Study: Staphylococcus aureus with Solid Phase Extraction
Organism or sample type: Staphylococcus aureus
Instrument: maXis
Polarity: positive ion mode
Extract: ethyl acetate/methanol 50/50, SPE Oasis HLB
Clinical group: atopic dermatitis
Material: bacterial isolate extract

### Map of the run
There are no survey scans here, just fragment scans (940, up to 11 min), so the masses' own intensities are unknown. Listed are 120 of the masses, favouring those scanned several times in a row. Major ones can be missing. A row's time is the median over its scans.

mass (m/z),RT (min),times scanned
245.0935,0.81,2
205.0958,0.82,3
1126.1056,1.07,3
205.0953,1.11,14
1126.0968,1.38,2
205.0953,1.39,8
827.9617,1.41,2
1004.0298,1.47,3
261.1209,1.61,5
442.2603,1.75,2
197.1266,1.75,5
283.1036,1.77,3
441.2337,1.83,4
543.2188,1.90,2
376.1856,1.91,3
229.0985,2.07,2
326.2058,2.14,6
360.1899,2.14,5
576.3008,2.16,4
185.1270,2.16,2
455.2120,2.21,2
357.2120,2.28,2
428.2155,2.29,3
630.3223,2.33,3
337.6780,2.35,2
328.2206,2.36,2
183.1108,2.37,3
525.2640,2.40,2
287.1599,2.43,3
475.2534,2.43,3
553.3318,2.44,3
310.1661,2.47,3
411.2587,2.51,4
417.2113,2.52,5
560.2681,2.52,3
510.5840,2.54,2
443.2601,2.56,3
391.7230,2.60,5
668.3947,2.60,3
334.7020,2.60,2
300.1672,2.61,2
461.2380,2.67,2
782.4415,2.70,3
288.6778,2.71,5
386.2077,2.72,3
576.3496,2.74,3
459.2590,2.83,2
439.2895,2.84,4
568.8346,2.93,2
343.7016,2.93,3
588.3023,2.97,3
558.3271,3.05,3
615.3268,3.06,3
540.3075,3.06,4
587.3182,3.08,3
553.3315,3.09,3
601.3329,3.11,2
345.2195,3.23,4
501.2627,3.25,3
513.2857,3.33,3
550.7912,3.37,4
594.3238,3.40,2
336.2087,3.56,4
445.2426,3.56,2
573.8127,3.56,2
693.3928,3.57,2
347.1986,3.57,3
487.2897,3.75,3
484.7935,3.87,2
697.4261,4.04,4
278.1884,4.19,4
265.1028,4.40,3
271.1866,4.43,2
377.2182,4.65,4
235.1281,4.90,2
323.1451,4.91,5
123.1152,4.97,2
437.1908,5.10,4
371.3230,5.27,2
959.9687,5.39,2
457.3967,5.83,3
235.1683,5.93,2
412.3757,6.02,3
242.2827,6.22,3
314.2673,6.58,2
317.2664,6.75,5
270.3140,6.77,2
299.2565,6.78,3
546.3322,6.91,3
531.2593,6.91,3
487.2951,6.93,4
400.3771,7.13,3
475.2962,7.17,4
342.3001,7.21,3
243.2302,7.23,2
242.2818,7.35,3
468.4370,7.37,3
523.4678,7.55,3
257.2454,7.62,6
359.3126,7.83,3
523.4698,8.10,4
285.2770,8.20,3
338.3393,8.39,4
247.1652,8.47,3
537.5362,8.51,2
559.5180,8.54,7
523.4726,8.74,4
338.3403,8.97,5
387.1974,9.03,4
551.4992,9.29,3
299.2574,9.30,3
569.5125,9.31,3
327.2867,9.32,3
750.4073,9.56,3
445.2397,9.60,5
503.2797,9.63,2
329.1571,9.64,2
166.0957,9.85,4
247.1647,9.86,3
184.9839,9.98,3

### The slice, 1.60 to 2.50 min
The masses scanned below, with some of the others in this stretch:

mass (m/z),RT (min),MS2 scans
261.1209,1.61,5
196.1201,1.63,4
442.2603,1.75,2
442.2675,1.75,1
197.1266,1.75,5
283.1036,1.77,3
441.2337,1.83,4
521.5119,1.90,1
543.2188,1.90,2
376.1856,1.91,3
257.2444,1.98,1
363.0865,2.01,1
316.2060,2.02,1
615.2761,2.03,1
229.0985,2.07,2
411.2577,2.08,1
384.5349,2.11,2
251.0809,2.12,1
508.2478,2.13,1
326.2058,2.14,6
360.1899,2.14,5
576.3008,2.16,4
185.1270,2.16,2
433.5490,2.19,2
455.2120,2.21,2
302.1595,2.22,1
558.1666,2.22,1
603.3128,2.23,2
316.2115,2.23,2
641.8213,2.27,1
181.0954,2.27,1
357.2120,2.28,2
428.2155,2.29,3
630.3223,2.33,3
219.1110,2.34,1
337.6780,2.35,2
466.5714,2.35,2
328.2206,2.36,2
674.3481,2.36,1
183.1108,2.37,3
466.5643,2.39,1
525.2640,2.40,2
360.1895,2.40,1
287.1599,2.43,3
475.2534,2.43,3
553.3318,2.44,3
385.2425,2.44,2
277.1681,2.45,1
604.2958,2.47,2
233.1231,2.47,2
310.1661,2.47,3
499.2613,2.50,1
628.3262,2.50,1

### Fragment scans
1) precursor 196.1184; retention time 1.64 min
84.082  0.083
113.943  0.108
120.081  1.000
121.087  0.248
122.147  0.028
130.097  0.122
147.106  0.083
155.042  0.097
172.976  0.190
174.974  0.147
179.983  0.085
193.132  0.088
By mass alone: 120.081 C8H10N+, 84.082 C5H10N+.

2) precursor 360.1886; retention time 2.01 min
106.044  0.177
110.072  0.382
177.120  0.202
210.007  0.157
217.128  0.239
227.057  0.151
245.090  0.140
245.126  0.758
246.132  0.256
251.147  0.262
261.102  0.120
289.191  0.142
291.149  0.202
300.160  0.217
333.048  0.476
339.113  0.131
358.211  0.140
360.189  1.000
The ion is C19H26N3O4+. This scan alone may not settle the call.

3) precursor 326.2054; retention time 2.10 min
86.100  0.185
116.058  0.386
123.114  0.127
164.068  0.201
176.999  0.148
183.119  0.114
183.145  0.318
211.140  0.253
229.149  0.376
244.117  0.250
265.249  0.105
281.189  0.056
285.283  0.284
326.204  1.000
Best ion formula, uncertain: C16H28N3O4+.

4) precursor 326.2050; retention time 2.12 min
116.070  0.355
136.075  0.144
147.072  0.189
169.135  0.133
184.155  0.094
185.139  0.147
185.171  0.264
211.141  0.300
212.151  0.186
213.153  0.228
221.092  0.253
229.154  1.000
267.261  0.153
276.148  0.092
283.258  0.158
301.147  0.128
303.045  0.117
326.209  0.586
Best ion formula, uncertain: C16H28N3O4+. This scan alone may not settle the call.

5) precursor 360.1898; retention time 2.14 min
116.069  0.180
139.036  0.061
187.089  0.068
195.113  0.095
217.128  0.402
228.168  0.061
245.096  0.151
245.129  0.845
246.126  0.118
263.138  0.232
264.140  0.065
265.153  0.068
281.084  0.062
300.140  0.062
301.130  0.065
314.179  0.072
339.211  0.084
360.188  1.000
Peaks explained: 265.153 C14H21N2O3+, 263.138 C14H19N2O3+, 245.129 C14H17N2O2+, 245.096 C18H13O+, 195.113 C10H15N2O2+, 116.069 C5H10NO2+. [M+H]+ of C19H25N3O4; a weak lead is Pro-Phe-Pro, O=C(NC(Cc1ccccc1)C(=O)N1CCCC1C(=O)O)C1CCCN1 or something close to it. Class: Polypeptides.

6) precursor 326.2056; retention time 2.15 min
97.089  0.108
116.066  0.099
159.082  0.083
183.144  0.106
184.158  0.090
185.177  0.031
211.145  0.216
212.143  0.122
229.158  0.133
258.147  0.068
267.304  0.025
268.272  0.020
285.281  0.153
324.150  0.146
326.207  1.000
Likely formula C16H27N3O4 ([M+H]+, ion C16H28N3O4+). This scan alone may not settle the call.
Chance of each structure for C16H27N3O4 [M+H]+: Pro-Leu-Pro, CC(C)CC(NC(=O)C1CCCN1)C(=O)N1CCCC1C(=O)O: 0.19 | Pro-Ile-Pro, CCC(C)C(NC(=O)C1CCCN1)C(=O)N1CCCC1C(=O)O: 0.12 | CC(C)C(NC(=O)C1CCN(C(=O)C2CCCN2)CC1)C(=O)O: 0.03 | other: 0.66

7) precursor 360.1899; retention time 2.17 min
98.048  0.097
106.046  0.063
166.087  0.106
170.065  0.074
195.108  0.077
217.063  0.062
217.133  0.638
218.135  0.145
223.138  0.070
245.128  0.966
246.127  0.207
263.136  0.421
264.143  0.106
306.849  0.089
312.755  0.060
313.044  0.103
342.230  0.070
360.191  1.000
Assigned product ions: 263.136 C14H19N2O3+, 245.128 C14H17N2O2+, 217.133 C13H17N2O+. [M+H]+ of C19H25N3O4; a weak lead is Pro-Phe-Pro, O=C(NC(Cc1ccccc1)C(=O)N1CCCC1C(=O)O)C1CCCN1 or something close to it. Class: Polypeptides.

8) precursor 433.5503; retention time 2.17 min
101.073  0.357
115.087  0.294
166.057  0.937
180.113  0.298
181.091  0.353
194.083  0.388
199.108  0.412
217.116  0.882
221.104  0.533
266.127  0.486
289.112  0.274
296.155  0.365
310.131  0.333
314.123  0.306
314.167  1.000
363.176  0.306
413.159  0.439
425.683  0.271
By mass alone: 115.087 C5H11N2O+.

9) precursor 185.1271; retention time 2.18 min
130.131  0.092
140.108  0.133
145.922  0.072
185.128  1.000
Best ion formula, uncertain: C9H17N2O2+. This scan alone may not settle the call.

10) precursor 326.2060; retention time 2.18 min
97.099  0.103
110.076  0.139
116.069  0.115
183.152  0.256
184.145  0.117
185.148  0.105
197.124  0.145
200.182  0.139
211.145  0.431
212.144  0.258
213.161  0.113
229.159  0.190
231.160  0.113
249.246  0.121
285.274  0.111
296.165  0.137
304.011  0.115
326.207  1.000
Best ion formula, uncertain: C16H28N3O4+. This scan alone may not settle the call.

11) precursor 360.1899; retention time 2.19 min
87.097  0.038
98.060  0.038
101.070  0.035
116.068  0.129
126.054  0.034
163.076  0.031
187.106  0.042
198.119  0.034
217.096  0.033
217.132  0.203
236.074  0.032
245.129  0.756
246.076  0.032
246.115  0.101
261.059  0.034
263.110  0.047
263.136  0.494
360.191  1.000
Peaks explained: 263.136 C14H19N2O3+, 245.129 C14H17N2O2+, 217.132 C13H17N2O+. [M+H]+ of C19H25N3O4; a weak lead is Pro-Phe-Pro, O=C(NC(Cc1ccccc1)C(=O)N1CCCC1C(=O)O)C1CCCN1 or something close to it. Class: Polypeptides.

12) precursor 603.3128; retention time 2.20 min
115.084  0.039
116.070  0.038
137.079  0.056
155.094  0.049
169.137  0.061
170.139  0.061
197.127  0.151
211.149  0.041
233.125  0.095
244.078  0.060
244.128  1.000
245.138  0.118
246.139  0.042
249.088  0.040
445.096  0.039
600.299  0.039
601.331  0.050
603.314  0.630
Best ion formula, uncertain: C29H43N6O8+.
Chance of each structure for C29H42N6O8 [M+H]+: CC(C)C(N)C(=O)N1CCCC1C(=O)NC(Cc1ccc(O)cc1)C(=O)N1CCCC1C(=O)NC(CCC(N)=O)C(=O)O: 0.25 | CC(C)C(NC(=O)C1CCCN1)C(=O)NC(Cc1ccc(O)cc1)C(=O)NC(CCC(N)=O)C(=O)N1CCCC1C(=O)O (in silico): 0.03 | other: 0.72

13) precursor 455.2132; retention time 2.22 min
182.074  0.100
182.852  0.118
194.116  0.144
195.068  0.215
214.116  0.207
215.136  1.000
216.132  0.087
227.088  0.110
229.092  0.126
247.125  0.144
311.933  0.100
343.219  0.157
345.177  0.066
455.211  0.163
The ion is C20H31N4O8+. This scan alone may not settle the call.
Chance of each structure for C20H32N4O9 [M+H-H2O]+: CC(C)C(NC(=O)C1CCCN1C(=O)C(CCC(=O)O)NC(=O)C(N)CCC(=O)O)C(=O)O (in silico): 0.17 | other: 0.83

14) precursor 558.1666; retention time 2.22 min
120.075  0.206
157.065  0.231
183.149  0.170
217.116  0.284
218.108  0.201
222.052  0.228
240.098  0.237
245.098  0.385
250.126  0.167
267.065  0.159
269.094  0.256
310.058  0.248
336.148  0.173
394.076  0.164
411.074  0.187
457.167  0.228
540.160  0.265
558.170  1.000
Mass differences fit H2O to 540.160.

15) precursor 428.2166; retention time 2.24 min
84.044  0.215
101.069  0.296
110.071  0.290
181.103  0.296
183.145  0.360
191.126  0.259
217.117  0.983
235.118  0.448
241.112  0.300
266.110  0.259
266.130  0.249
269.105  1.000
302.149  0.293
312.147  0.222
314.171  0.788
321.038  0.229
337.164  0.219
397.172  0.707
Mass differences fit CH5N to 397.172. By mass alone: 101.069 C4H9N2O+.

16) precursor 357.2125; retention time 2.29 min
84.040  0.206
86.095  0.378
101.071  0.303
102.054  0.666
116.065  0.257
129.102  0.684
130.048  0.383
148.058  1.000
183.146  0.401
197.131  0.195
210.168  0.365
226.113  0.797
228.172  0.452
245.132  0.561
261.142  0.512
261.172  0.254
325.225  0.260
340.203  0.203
Mass differences fit C5H7NO3 to 228.172. The ion is C16H29N4O5+. This scan alone may not settle the call.

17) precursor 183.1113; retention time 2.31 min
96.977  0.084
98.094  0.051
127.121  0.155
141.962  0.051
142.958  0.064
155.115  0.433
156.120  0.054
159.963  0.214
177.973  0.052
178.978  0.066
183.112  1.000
The ion is C9H15N2O2+. This scan alone may not settle the call.

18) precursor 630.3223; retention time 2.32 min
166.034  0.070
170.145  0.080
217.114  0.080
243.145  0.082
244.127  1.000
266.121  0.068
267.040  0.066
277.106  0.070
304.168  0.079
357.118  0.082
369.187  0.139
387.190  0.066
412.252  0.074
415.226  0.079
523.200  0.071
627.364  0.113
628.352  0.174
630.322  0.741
Likely formula C30H43N7O8 ([M+H]+, ion C30H44N7O8+). Class: Polypeptides. This scan alone may not settle the call.
Chance of each structure for C30H43N7O8 [M+H]+: NCCCCC(NC(=O)C1CCC(=O)N1)C(=O)NC(Cc1ccccc1)C(=O)N1CCCC1C(=O)NC(CCC(N)=O)C(=O)O (in silico): 0.21 | other: 0.79

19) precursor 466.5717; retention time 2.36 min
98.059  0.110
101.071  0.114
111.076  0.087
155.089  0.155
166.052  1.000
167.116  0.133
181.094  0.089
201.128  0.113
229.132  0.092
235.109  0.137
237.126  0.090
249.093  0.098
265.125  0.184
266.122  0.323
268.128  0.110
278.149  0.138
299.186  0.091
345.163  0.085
By mass alone: 101.071 C4H9N2O+.

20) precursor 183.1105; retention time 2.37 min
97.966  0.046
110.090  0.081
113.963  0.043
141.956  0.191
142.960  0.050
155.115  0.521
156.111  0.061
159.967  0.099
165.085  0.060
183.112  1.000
Mass differences fit CO to 155.115. Best ion formula, uncertain: C9H15N2O2+. This scan alone may not settle the call.

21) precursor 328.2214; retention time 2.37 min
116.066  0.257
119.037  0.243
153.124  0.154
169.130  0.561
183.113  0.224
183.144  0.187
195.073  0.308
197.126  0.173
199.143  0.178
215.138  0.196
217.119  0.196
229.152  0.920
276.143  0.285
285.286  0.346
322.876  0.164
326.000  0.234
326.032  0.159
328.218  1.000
Likely formula C16H29N3O4 ([M+H]+, ion C16H30N3O4+).

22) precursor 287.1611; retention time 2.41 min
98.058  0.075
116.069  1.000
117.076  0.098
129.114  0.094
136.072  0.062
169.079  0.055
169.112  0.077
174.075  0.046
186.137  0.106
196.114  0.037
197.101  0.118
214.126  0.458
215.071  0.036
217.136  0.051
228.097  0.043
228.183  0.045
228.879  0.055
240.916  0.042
Best ion formula, uncertain: C13H23N2O5+. This scan alone may not settle the call.

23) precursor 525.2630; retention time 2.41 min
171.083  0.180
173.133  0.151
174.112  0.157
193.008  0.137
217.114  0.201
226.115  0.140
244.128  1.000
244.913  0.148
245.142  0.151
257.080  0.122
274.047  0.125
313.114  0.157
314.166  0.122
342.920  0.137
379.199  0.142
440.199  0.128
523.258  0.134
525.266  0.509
Likely formula C23H36N6O8 ([M+H]+, ion C23H37N6O8+). Class: Polypeptides. This scan alone may not settle the call.

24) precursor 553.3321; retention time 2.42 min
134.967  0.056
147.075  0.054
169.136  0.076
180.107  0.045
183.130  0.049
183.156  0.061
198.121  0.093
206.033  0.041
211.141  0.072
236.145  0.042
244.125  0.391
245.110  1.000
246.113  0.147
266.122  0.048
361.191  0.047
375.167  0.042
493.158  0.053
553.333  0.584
Best ion formula, uncertain: C26H45N6O7+. This scan alone may not settle the call.
Chance of each structure for C26H44N6O7 [M+H]+: CC(C)CC(N)C(=O)N1CCCC1C(=O)NC(C(=O)N1CCCC1C(=O)NC(CCC(N)=O)C(=O)O)C(C)C: 0.24 | other: 0.76

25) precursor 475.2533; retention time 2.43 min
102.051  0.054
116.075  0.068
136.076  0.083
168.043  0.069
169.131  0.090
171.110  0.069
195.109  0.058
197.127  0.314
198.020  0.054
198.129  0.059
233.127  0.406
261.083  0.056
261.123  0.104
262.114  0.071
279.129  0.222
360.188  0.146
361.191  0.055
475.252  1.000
Likely formula C24H34N4O6 ([M+H]+, ion C24H35N4O6+). This scan alone may not settle the call.
Chance of each structure for C24H34N4O6 [M+H]+: CC(C)C(N)C(=O)N1CCCC1C(=O)NC(Cc1ccc(O)cc1)C(=O)N1CCCC1C(=O)O (in silico): 0.15 | other: 0.85

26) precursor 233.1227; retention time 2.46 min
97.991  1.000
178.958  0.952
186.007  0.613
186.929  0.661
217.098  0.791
The ion is C11H18N2NaO2+. Another ion of the same compound would help confirm this. Much of the strong signal is not assigned to this ion.

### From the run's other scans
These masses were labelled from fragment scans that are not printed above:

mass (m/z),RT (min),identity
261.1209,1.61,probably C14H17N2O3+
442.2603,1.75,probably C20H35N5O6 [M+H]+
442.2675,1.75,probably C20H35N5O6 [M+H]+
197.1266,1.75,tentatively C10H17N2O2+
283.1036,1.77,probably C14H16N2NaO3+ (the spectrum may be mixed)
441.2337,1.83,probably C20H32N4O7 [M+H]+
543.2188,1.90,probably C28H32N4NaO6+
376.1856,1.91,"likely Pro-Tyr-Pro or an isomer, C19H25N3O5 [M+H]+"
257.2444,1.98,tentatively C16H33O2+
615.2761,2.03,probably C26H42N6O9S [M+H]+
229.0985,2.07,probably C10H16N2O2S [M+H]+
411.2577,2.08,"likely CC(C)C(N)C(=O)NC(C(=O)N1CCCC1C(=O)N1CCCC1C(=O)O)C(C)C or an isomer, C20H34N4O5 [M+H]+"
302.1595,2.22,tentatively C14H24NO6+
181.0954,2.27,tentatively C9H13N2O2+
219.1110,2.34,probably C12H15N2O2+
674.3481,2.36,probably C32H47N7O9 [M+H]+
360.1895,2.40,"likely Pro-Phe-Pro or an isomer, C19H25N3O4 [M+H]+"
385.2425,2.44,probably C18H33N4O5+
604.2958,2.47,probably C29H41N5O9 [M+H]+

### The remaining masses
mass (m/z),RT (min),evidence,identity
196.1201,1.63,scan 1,unassigned
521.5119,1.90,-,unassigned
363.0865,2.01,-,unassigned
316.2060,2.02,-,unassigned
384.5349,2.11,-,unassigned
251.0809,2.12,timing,probably [M+Na]+ of the molecule that gives 229.0985 (C10H16N2O2S)
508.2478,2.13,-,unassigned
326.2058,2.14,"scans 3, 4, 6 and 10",probably C16H27N3O4 [M+H]+
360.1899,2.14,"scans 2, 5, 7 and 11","tentatively Pro-Phe-Pro or an isomer, C19H25N3O4 [M+H]+"
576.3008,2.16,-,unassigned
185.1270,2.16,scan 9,tentatively C9H17N2O2+
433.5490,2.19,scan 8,unassigned
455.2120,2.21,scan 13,probably C20H31N4O8+
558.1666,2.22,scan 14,unassigned
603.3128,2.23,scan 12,tentatively C29H43N6O8+
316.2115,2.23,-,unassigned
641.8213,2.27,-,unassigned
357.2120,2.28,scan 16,probably C16H29N4O5+
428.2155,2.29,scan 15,unassigned
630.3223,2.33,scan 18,probably C30H43N7O8 [M+H]+
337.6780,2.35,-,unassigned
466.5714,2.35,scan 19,unassigned
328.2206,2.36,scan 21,probably C16H29N3O4 [M+H]+
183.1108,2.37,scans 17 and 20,probably C9H15N2O2+
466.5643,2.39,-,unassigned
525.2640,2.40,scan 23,probably C23H36N6O8 [M+H]+
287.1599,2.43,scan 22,tentatively C13H23N2O5+
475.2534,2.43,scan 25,probably C24H34N4O6 [M+H]+
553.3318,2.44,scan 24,tentatively C26H45N6O7+
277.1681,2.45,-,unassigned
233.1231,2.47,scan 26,probably C11H18N2NaO2+ (the spectrum may be mixed)
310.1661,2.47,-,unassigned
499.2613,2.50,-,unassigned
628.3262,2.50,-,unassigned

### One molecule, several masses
- At 2.07 min, 2 masses probably come from one molecule, C10H16N2O2S: 229.0985 [M+H]+ and 251.0809 [M+Na]+.